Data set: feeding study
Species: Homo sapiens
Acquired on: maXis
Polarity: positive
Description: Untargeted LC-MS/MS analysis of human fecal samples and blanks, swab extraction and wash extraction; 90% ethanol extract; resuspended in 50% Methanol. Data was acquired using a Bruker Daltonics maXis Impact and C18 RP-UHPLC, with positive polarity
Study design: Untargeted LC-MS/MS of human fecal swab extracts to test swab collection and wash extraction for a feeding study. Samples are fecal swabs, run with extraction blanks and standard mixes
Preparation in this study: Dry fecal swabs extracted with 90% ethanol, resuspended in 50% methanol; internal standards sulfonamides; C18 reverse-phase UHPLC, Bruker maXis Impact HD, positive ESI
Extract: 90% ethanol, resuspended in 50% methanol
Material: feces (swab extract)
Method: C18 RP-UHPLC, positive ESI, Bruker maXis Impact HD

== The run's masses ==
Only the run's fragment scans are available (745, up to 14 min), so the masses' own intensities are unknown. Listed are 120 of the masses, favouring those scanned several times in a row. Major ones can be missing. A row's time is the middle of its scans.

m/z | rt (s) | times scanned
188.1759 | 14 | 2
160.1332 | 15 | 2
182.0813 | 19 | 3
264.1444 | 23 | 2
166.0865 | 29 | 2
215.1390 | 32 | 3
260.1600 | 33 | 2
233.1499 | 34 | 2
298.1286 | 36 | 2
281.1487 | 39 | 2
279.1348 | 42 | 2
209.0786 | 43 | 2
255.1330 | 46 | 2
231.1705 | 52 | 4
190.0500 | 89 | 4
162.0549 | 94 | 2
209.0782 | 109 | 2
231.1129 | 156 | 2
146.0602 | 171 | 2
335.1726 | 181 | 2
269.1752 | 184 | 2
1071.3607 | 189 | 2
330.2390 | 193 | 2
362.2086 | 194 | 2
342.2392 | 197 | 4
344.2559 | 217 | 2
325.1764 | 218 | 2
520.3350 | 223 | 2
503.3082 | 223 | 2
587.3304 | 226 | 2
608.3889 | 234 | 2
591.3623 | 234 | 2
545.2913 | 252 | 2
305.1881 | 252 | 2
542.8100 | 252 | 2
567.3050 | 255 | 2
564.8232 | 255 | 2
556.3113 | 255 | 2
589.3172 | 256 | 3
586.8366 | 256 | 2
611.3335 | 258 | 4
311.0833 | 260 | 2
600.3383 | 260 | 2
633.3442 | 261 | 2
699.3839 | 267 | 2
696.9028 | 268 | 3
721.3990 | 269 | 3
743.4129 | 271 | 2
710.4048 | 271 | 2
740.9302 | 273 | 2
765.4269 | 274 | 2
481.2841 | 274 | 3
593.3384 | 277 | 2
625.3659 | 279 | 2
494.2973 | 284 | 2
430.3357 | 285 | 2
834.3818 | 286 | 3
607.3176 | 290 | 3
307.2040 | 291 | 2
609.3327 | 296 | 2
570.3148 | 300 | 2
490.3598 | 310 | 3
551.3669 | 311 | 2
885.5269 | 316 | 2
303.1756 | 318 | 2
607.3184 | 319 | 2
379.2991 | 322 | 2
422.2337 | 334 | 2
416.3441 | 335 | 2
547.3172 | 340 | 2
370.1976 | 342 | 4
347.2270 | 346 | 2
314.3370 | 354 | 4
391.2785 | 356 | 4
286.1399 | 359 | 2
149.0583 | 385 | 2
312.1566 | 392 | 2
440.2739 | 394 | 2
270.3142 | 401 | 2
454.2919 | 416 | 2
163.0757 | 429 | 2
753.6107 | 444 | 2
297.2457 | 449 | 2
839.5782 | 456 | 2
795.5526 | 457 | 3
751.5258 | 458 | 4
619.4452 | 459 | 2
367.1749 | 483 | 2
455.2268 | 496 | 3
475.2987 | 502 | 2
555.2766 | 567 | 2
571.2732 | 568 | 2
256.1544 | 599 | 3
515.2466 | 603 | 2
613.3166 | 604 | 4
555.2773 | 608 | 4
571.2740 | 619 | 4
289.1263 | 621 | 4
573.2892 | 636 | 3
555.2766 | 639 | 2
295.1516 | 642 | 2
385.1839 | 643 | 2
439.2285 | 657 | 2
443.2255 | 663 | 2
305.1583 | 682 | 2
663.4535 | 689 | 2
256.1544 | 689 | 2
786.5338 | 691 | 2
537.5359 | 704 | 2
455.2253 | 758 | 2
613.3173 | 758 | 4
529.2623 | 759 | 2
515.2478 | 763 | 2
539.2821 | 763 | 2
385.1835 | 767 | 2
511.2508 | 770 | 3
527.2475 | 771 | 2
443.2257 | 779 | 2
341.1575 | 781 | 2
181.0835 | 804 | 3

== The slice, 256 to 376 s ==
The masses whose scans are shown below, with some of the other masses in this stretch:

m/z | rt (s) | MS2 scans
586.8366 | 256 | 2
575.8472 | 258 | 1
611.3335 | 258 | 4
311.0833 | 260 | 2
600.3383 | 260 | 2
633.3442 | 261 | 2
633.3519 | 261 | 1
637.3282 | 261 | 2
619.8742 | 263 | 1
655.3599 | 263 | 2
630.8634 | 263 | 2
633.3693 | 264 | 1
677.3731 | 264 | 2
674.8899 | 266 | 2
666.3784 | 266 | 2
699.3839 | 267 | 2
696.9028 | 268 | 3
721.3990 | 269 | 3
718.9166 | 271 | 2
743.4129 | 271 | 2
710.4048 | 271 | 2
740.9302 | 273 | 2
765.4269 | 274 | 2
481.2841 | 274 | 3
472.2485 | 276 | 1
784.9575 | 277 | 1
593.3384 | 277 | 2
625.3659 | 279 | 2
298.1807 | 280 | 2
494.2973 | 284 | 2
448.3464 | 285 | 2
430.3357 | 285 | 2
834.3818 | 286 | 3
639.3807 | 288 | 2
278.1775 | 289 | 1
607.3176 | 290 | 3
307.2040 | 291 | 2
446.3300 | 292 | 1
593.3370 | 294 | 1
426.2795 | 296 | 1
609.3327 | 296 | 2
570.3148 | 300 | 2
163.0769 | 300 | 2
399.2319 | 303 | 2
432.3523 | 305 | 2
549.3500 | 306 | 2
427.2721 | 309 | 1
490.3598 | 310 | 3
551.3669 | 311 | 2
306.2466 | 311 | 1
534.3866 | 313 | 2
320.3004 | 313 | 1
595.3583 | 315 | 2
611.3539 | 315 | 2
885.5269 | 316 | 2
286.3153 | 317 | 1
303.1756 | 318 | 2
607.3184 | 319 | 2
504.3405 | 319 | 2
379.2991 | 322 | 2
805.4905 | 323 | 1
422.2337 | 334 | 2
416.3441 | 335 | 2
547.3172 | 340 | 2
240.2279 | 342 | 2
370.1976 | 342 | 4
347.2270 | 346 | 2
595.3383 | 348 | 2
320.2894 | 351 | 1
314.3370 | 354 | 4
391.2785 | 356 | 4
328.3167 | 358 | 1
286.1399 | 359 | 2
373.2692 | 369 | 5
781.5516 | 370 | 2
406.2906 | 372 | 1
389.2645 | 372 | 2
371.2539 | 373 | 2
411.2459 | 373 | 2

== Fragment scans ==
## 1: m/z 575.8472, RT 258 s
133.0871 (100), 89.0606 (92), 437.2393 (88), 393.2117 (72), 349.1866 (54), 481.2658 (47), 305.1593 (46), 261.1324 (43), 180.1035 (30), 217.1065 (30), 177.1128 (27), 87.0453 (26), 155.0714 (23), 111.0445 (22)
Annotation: By mass alone: 155.0714 C8H11O3+, 133.0871 C6H13O3+, 89.0606 C4H9O2+, 87.0453 C4H7O2+. Possible markers: 133.0871 (polyethylene glycol unit), 89.0606 (polyethylene glycol unit).

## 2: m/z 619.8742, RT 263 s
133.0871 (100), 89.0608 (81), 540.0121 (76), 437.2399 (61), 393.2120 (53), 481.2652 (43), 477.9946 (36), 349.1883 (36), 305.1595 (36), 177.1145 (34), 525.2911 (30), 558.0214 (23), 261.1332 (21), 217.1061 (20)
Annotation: By mass alone: 133.0871 C6H13O3+, 89.0608 C4H9O2+. Possible markers: 133.0871 (polyethylene glycol unit), 89.0608 (polyethylene glycol unit).

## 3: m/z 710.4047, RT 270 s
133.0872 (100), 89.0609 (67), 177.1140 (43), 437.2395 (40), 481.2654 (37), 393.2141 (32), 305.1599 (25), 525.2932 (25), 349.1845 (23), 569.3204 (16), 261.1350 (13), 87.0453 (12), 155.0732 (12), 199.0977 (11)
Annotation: By mass alone: 133.0872 C6H13O3+, 89.0609 C4H9O2+, 87.0453 C4H7O2+. Possible markers: 133.0872 (polyethylene glycol unit), 89.0609 (polyethylene glycol unit).

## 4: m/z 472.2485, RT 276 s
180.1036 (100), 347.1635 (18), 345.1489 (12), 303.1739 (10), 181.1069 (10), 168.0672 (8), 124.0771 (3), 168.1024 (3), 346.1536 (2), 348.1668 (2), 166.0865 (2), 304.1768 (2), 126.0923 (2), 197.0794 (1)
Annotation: Candidate ion formulas, none certain: C22H38N3O6S+, score 0.11.

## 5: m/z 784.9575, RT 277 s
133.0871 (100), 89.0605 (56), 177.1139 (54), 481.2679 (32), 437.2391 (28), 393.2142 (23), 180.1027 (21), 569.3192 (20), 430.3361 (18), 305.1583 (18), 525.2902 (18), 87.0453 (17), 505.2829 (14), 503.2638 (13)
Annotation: By mass alone: 133.0871 C6H13O3+, 89.0605 C4H9O2+, 87.0453 C4H7O2+. Possible markers: 133.0871 (polyethylene glycol unit), 89.0605 (polyethylene glycol unit).

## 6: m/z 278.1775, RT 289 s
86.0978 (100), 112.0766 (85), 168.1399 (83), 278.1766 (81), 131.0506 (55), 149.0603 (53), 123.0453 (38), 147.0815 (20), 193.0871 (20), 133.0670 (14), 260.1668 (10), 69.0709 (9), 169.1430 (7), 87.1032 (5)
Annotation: [M+H]+ of C16H23NO3, probably O=C(CCCCc1ccc(O)c(O)c1)N1CCCCC1.
Assigned peaks: 69.0709: C5H9+; 86.0978: C5H12N+ (loss of C11H12O3); 112.0766: C6H10NO+ (loss of C10H14O2); 131.0506: C9H7O+ (loss of C7H17NO2); 147.0815: C10H11O+ (loss of C6H13NO2); 149.0603: C9H9O2+ (loss of C7H15NO); 168.1399: C10H18NO+ (loss of C6H6O2); 193.0871: C11H13O3+ (loss of C5H11N); 260.1668: C16H22NO2+ (loss of H2O); 278.1766: C16H24NO3+ (precursor)
Structure candidates for C16H23NO3 [M+H]+, most likely first: O=C(CCCCc1ccc(O)c(O)c1)N1CCCCC1 0.75; other 0.25

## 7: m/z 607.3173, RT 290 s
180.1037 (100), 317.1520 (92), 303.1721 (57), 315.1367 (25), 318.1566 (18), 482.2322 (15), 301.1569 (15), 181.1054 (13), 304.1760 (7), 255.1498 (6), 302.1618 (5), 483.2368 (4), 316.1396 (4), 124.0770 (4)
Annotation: C33H43N4O7+; most likely C33H42N4O7 as [M+H]+. No structure assigned. Class: Tetrapyrroles and derivatives.
Assigned peaks: 124.0770: C7H10NO+; 180.1037: C10H14NO2+; 255.1498: C16H19N2O+; 301.1569: C17H21N2O3+; 303.1721: C17H23N2O3+; 315.1367: C17H19N2O4+; 317.1520: C17H21N2O4+

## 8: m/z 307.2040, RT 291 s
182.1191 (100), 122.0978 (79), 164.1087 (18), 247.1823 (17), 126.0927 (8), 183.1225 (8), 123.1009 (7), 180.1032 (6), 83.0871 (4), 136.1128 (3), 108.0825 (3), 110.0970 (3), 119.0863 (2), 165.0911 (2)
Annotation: Losses from the precursor: C2H4O2 to 247.1823. By mass alone: 164.1087 C10H14NO+, 126.0927 C7H12NO+, 122.0978 C8H12N+.

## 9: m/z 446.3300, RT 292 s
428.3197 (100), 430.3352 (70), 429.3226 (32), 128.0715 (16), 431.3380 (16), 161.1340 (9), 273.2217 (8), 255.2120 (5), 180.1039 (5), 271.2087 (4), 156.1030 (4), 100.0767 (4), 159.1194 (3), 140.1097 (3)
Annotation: The ion is C27H44NO4+.

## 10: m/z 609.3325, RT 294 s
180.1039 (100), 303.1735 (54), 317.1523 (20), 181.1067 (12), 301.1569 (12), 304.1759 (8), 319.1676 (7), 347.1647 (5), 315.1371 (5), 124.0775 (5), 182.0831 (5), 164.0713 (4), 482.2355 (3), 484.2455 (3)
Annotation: C33H45N4O7+; most likely C33H44N4O7 as [M+H]+. No structure assigned. Class: Tetrapyrroles and derivatives.
Assigned peaks: 180.1039: C10H14NO2+; 182.0831: C9H12NO3+; 301.1569: C17H21N2O3+; 317.1523: C17H21N2O4+; 319.1676: C17H23N2O4+; 347.1647: C23H23O3+

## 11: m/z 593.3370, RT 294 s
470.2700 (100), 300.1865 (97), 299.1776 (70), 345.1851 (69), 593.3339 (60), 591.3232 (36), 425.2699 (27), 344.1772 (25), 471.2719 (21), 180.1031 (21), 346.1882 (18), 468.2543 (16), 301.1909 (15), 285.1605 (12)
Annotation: C33H45N4O6+; most likely C33H44N4O6 as [M+H]+. No structure assigned. Class: Tetrapyrroles and derivatives.
Assigned peaks: 180.1031: C10H14NO2+; 285.1605: C17H21N2O2+; 299.1776: C18H23N2O2+; 344.1772: C22H22N3O+; 345.1851: C24H25O2+; 593.3339: C33H45N4O6+ (precursor)
Structure candidates for C33H44N4O6 [M+H]+, most likely first: CCC1=C(C)C(=O)NC1CC1=NC(=Cc2[nH]c(CC3NC(=O)C(CC)C3C)c(C)c2CCC(=O)O)C(CCC(=O)O)=C1C (in silico) 0.12; CCC=C(C)C(Cc1[nH]c(C=C2N=C(CC3NC(=O)C(C)=C3CC)C(C)=C2CCC(=O)O)c(CCC(=O)O)c1C)NC=O 0.04; other 0.84

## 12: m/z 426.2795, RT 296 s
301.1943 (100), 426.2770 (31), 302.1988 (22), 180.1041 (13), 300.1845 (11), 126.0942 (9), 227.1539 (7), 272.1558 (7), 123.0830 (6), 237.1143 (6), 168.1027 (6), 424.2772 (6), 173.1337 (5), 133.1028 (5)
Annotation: By mass alone: 173.1337 C13H17+, 133.1028 C10H13+.

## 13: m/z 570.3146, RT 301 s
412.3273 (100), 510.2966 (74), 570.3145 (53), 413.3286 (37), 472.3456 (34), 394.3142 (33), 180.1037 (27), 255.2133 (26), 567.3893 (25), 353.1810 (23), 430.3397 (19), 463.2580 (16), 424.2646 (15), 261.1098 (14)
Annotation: C29H48NO8S+; most likely C29H47NO8S as [M+H]+. No structure assigned. Class: Steroids and steroid derivatives. This scan alone may not settle the call.
Assigned peaks: 180.1037: C10H14NO2+; 353.1810: C19H29O4S+; 463.2580: C25H37NO7+•; 472.3456: C29H46NO4+ (loss of H2O4S); 570.3145: C29H48NO8S+ (precursor)

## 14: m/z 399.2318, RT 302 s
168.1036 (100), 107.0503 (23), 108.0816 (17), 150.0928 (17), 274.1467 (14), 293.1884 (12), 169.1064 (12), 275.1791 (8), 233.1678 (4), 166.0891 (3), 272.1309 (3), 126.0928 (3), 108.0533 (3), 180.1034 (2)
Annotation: C23H31N2O4+; most likely C23H30N2O4 as [M+H]+. No structure assigned.
Assigned peaks: 107.0503: C7H7O+; 108.0816: C7H10N+; 150.0928: C9H12NO+; 168.1036: C9H14NO2+; 274.1467: C16H20NO3+ (loss of C7H11NO); 275.1791: C21H23+ (loss of C2H8N2O4); 293.1884: C16H25N2O3+ (loss of C7H6O)

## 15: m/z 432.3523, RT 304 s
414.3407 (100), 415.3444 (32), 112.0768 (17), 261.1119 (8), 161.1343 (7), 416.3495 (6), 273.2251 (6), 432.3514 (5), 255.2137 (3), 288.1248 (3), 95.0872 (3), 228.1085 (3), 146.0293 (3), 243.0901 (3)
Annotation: Losses from the precursor: H2O to 414.3407. By mass alone: 112.0768 C6H10NO+.

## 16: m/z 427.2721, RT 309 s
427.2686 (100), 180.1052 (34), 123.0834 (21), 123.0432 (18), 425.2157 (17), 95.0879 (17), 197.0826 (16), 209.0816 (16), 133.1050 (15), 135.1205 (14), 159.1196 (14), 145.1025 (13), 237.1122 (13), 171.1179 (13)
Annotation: By mass alone: 171.1179 C13H15+, 145.1025 C11H13+.

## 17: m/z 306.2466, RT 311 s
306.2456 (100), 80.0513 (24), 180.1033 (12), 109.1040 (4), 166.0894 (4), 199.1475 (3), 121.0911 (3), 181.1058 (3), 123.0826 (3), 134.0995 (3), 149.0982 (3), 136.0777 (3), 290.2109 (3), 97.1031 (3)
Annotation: No confident match or formula.

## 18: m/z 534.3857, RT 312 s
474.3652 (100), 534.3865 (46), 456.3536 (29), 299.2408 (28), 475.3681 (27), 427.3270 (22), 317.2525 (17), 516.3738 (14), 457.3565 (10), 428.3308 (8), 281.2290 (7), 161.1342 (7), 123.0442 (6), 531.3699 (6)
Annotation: Losses from the precursor: C2H4O2 to 474.3652. By mass alone: 161.1342 C12H17+. Candidate ion formulas, none certain: C28H56NO6S+, score 0.20.

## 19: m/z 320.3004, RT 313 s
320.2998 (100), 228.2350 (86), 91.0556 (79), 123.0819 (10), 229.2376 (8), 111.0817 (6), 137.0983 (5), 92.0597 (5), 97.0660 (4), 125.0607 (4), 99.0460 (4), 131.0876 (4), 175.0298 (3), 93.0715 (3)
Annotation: By mass alone: 111.0817 C7H11O+, 97.0660 C6H9O+, 91.0556 C7H7+. Possible markers: 91.0556 (benzyl or tropylium).

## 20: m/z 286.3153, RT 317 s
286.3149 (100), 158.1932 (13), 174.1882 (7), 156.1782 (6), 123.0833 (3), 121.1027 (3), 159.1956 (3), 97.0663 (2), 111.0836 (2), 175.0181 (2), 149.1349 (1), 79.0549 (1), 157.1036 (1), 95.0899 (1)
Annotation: By mass alone: 79.0549 C6H7+.

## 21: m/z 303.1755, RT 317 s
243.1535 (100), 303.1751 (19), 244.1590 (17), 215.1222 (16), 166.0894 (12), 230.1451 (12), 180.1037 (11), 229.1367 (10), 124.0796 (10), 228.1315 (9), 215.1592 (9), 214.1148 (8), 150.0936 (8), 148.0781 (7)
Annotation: Candidate ion formulas, none certain: C14H27N2O3S+, score 0.48.

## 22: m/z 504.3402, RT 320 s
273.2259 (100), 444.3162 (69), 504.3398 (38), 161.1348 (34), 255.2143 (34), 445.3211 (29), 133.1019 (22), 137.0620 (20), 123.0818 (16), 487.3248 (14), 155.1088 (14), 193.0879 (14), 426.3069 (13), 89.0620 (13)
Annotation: By mass alone: 133.1019 C10H13+.

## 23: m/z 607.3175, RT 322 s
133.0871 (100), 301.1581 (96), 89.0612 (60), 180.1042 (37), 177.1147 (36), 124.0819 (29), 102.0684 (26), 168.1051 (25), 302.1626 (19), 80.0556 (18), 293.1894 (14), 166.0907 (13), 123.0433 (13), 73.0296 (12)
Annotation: Best ion formula, uncertain: C33H43N4O7+. This scan alone may not settle the call.
Assigned peaks: 73.0296: C3H5O2+

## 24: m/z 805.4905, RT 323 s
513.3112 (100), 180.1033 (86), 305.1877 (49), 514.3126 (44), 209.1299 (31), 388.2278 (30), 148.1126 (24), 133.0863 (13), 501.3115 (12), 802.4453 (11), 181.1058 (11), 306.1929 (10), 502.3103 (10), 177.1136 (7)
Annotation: By mass alone: 148.1126 C10H14N+.

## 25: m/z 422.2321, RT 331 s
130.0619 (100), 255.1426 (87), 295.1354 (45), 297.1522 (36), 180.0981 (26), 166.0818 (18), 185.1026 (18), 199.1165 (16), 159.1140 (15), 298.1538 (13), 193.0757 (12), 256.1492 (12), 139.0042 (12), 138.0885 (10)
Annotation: Unassigned.

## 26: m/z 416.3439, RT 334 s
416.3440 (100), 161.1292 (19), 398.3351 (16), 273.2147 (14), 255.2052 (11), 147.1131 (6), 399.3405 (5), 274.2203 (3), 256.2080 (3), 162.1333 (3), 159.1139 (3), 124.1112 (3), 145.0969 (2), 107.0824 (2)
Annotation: Losses from the precursor: H2O to 398.3351. By mass alone: 147.1131 C6H15N2O2+, 145.0969 C6H13N2O2+.

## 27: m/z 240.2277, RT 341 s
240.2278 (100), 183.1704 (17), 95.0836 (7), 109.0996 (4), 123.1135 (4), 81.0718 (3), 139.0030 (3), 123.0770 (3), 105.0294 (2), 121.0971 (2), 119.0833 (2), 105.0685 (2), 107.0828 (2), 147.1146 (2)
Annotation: Unknown.

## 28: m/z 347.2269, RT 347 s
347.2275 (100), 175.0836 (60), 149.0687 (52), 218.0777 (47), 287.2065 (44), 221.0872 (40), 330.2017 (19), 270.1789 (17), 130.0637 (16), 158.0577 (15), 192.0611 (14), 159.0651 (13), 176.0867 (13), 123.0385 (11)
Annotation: Losses from the precursor: NH3 to 330.2017, C2H4O2 to 287.2065.

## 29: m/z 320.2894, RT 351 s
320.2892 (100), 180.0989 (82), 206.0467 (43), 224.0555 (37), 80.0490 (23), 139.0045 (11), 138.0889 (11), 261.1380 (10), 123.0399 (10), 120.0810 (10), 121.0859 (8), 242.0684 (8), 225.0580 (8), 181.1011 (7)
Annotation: By mass alone: 121.0859 C5H13O3+, 120.0810 C8H10N+.

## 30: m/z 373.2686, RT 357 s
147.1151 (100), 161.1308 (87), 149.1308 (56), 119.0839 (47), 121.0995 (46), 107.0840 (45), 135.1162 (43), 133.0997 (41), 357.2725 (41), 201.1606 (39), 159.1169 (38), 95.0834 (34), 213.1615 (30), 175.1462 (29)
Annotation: By mass alone: 159.1169 C12H15+.

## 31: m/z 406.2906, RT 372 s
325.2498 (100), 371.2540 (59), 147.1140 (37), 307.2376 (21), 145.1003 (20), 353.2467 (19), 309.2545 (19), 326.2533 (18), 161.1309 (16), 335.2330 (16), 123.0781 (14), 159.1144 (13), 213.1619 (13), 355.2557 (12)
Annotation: Losses from the precursor: H2O + NH3 to 371.2540.

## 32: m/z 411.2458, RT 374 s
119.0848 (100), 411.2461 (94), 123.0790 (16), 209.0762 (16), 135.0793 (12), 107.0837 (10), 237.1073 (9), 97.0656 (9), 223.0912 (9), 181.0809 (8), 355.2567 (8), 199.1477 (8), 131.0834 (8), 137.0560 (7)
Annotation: By mass alone: 97.0656 C6H9O+.

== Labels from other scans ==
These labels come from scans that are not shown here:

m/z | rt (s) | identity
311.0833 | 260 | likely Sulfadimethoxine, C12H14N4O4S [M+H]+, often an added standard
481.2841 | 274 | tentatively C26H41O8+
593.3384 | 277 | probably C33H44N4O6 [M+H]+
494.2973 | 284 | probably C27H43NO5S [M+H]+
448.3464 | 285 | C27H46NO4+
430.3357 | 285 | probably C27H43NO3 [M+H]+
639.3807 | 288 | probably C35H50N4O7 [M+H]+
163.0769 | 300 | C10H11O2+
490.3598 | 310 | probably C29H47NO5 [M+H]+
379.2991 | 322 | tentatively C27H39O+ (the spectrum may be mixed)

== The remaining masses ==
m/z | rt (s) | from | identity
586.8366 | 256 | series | probably a PEG-type polymer or detergent, one of a series 44.026 Da apart in neutral mass
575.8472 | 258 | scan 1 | no label
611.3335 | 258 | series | probably a PEG-type polymer or detergent, one of a series 44.026 Da apart in neutral mass
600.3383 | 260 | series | probably a PEG-type polymer or detergent, one of a series 44.026 Da apart in neutral mass
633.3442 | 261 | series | probably a PEG-type polymer or detergent, one of a series 44.026 Da apart in neutral mass
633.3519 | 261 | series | probably a PEG-type polymer or detergent, one of a series 44.026 Da apart in neutral mass
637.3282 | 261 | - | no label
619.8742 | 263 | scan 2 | no label
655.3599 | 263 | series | probably a PEG-type polymer or detergent, one of a series 44.026 Da apart in neutral mass
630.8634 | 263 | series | probably a PEG-type polymer or detergent, one of a series 44.026 Da apart in neutral mass
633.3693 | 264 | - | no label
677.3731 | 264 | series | probably a PEG-type polymer or detergent, one of a series 44.026 Da apart in neutral mass
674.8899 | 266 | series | probably a PEG-type polymer or detergent, one of a series 44.026 Da apart in neutral mass
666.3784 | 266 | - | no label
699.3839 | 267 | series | probably a PEG-type polymer or detergent, one of a series 44.026 Da apart in neutral mass
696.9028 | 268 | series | probably a PEG-type polymer or detergent, one of a series 44.026 Da apart in neutral mass
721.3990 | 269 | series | probably a PEG-type polymer or detergent, one of a series 44.026 Da apart in neutral mass
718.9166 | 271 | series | probably a PEG-type polymer or detergent, one of a series 44.026 Da apart in neutral mass
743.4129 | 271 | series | probably a PEG-type polymer or detergent, one of a series 44.026 Da apart in neutral mass
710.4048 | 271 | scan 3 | no label
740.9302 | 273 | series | probably a PEG-type polymer or detergent, one of a series 44.026 Da apart in neutral mass
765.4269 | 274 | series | probably a PEG-type polymer or detergent, one of a series 44.026 Da apart in neutral mass
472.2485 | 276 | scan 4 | no label
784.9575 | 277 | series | probably a PEG-type polymer or detergent, one of a series 44.026 Da apart in neutral mass
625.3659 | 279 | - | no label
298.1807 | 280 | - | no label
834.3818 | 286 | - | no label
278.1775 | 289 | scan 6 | likely O=C(CCCCc1ccc(O)c(O)c1)N1CCCCC1, C16H23NO3 [M+H]+
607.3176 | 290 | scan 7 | probably C33H42N4O7 [M+H]+
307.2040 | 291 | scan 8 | no label
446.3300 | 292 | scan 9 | probably C27H44NO4+
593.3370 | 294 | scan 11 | probably C33H44N4O6 [M+H]+
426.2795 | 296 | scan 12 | no label
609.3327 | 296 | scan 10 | probably C33H44N4O7 [M+H]+
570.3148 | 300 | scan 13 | probably C29H47NO8S [M+H]+
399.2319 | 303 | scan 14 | probably C23H30N2O4 [M+H]+
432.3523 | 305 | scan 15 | no label
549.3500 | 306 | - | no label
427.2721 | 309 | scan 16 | no label
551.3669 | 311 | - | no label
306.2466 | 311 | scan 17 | no label
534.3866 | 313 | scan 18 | no label
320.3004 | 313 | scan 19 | no label
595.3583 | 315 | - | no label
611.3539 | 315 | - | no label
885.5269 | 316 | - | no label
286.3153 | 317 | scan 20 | no label
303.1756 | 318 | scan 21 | no label
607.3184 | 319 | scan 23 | tentatively C33H43N4O7+
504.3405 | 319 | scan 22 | no label
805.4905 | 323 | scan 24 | no label
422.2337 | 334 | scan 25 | no label
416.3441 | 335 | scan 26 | no label
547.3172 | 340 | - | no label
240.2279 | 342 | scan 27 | no label
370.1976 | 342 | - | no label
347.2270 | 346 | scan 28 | no label
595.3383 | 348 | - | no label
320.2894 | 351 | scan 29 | no label
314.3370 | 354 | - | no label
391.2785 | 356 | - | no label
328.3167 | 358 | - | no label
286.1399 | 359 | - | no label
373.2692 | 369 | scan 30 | no label
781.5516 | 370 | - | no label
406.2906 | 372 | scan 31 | no label
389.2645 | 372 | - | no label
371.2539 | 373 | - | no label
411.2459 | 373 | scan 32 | no label